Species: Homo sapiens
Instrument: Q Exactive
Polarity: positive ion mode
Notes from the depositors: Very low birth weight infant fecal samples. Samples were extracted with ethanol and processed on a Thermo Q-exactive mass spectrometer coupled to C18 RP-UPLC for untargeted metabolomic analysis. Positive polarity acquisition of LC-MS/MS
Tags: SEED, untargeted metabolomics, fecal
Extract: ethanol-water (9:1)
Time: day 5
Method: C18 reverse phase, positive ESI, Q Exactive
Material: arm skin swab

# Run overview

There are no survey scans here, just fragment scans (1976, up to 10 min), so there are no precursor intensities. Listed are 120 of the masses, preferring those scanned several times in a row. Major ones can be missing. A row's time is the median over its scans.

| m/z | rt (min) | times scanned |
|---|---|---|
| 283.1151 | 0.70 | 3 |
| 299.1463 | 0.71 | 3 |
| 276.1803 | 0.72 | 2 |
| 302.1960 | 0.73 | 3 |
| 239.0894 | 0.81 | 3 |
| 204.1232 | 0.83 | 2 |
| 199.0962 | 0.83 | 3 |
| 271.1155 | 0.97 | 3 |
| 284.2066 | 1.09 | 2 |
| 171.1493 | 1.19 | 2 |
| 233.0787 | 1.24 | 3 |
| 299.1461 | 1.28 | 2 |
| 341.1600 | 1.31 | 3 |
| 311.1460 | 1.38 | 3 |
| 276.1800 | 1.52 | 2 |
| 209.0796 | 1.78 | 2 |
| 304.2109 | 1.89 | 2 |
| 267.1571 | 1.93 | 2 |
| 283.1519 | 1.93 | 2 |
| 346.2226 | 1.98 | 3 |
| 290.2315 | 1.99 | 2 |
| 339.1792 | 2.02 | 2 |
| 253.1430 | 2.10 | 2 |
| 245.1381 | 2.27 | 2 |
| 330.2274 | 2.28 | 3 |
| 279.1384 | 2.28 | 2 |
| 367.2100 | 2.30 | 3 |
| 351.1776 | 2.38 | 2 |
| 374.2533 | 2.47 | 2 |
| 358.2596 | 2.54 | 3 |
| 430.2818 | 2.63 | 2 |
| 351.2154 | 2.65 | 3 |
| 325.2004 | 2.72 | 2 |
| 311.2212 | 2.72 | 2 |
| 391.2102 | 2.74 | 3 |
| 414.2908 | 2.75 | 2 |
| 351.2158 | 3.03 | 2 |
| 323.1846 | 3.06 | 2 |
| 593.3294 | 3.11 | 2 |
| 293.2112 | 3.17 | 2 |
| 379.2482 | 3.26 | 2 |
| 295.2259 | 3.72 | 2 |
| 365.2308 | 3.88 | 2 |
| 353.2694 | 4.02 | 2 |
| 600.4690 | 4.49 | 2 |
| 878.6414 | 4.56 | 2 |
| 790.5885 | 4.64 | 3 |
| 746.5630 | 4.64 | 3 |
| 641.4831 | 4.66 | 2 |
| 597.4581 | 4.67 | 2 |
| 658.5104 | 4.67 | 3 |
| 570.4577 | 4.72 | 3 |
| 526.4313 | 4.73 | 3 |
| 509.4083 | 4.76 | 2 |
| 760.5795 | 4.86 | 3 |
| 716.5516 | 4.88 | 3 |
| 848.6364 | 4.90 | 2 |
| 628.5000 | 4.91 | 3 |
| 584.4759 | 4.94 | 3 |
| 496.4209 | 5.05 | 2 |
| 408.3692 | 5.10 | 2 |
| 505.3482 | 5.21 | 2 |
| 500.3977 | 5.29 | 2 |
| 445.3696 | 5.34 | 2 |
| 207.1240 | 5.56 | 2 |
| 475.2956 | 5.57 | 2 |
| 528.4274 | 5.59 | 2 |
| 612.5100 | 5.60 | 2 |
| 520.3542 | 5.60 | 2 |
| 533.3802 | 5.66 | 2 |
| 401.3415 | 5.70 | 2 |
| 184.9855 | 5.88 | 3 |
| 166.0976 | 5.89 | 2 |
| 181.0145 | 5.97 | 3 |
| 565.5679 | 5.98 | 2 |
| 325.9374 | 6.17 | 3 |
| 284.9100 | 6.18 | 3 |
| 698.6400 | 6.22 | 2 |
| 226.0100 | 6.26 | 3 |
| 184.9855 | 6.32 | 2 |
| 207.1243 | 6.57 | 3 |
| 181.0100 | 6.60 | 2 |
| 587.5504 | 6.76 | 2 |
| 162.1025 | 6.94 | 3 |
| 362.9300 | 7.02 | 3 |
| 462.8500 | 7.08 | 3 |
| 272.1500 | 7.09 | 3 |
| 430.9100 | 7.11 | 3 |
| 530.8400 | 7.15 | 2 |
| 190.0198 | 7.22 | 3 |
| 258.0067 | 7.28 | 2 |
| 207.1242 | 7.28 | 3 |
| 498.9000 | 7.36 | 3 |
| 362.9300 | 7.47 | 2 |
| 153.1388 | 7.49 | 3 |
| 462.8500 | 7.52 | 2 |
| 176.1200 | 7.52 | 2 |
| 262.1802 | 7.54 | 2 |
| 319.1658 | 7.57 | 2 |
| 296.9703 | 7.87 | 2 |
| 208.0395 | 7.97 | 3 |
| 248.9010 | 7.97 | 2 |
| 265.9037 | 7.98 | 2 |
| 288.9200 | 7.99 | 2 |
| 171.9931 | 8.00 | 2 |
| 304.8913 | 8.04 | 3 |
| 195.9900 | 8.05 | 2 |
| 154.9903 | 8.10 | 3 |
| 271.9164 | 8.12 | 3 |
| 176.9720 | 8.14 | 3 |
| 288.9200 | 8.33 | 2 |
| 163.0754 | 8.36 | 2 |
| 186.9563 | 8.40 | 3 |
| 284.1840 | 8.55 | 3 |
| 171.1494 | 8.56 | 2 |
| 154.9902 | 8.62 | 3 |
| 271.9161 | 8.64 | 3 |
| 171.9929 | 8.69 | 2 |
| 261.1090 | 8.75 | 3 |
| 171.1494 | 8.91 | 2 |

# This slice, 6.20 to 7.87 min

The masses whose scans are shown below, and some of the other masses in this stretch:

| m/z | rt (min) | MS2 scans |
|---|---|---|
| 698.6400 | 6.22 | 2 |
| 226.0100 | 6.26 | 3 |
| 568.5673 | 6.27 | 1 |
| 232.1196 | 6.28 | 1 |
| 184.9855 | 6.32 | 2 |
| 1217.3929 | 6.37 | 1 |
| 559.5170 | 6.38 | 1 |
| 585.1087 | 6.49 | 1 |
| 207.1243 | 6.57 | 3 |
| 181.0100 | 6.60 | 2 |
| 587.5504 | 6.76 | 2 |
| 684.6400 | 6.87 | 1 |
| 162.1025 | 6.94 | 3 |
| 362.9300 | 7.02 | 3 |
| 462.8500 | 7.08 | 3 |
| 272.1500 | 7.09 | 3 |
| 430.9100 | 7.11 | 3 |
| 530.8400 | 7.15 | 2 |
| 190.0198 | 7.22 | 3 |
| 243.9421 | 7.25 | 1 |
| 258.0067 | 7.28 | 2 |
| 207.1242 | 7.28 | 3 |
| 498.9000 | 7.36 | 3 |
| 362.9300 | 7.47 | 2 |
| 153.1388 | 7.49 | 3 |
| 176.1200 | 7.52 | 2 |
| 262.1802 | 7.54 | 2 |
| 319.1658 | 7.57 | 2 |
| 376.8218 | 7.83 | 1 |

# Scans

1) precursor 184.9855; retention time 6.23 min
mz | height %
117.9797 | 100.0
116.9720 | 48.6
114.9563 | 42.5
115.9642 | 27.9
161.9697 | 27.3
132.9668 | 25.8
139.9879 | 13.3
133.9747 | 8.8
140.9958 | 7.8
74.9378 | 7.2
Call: Likely inorganic or metal-containing ion. Estimated probability 0.80.

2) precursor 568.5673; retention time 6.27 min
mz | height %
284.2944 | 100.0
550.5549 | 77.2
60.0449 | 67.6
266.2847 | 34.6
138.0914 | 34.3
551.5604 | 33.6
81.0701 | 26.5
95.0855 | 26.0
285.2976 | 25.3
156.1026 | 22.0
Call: Likely the lipid Cer 36:0;O2 (C36H73NO3, [M+H]+). Estimated probability 0.79.
Peaks: 60.0449 C2H6NO+; 81.0701 C6H9+; 95.0855 C7H11+; 138.0914 C8H12NO+; 156.1026 C8H14NO2+; 266.2847 C18H36N+; 284.2944 C18H38NO+; 550.5549 C36H72NO2+ loss of H2O

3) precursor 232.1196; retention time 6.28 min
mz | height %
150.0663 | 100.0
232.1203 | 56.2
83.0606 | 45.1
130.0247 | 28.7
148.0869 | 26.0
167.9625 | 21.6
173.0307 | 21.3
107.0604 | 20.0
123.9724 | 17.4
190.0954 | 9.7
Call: Likely formula C11H13N5O ([M+H]+, ion C11H14N5O+). Estimated probability 0.84.
Peaks: 83.0606 C4H7N2+ loss of C7H7N3O; 107.0604 C6H7N2+ loss of C5H7N3O; 148.0869 C8H10N3+ loss of C3H4N2O; 150.0663 C7H8N3O+ loss of C4H6N2; 232.1203 precursor

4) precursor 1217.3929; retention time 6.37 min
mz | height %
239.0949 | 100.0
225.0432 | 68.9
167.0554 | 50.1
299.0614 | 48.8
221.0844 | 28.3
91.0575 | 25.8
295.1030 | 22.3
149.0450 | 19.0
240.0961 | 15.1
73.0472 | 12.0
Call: Likely siloxane background ion. Estimated probability 0.95.

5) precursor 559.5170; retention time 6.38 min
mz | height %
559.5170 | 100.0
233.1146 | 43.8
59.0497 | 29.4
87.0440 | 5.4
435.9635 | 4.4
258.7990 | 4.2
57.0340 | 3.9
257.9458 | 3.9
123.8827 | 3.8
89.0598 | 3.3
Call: Ion formula probably C36H67N2O2+. This scan alone may not settle the call.

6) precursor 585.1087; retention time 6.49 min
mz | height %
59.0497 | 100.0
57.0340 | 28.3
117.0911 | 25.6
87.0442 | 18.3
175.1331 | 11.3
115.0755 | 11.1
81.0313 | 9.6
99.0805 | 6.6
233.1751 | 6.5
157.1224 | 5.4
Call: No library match. Tentative formulas, best first: C24H25O17+, score 0.76. The first would be C24H24O17 as [M+H]+. Assuming C24H25O17+: assigned product ions: 157.1224 C9H17O2+, 117.0911 C6H13O2+, 115.0755 C6H11O2+, 99.0805 C6H11O+, 87.0442 C4H7O2+, 59.0497 C3H7O+, 57.0340 C3H5O+.

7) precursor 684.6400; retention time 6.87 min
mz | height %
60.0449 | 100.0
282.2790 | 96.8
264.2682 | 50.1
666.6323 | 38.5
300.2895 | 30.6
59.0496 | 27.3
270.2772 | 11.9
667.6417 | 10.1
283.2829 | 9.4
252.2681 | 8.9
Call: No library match. Tentative formulas, best first: C44H82N3O2+, score 0.38; C42H87NO3P+, score 0.18. Losses from the precursor: H2O to 666.6323. By mass alone: 60.0449 C2H6NO+, 59.0496 C3H7O+.

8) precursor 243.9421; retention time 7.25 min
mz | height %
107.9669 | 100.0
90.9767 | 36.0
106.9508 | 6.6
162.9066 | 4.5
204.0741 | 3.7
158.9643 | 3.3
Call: Likely inorganic or metal-containing ion. Estimated probability 0.80.

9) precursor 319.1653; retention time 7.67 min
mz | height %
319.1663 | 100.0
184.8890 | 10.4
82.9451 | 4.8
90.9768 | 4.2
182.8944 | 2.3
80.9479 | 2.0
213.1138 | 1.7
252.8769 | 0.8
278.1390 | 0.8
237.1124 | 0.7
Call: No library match. No formula scored well.

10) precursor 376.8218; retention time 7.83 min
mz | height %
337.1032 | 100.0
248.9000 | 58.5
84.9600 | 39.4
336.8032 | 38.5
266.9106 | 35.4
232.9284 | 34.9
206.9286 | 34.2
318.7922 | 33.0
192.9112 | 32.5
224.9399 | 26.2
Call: Likely inorganic or metal-containing ion. Estimated probability 0.80.

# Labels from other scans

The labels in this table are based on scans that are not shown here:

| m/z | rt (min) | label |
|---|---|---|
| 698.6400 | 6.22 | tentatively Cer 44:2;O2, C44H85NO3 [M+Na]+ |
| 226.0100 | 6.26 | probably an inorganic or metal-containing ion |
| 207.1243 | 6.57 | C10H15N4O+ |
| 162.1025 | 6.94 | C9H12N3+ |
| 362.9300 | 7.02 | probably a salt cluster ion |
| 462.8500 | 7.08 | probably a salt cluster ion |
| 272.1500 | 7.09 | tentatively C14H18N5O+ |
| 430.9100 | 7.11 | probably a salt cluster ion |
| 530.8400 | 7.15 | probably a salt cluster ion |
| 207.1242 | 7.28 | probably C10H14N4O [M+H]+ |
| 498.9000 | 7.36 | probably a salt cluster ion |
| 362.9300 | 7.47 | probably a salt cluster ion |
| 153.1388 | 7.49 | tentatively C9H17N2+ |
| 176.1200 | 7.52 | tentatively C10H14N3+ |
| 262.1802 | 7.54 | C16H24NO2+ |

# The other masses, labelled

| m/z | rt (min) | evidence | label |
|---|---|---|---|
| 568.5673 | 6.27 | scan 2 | likely Cer 36:0;O2, C36H73NO3 [M+H]+ |
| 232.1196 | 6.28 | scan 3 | probably C11H13N5O [M+H]+ |
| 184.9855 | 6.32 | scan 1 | probably an inorganic or metal-containing ion |
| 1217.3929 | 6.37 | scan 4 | probably a siloxane background ion |
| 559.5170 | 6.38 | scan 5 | tentatively C36H67N2O2+ |
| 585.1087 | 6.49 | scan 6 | unlabelled |
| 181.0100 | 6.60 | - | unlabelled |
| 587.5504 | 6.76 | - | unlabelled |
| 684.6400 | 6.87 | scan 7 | unlabelled |
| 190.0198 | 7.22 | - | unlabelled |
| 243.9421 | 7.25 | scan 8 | probably an inorganic or metal-containing ion |
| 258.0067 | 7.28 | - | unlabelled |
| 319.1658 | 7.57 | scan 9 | unlabelled |
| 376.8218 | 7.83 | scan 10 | probably an inorganic or metal-containing ion |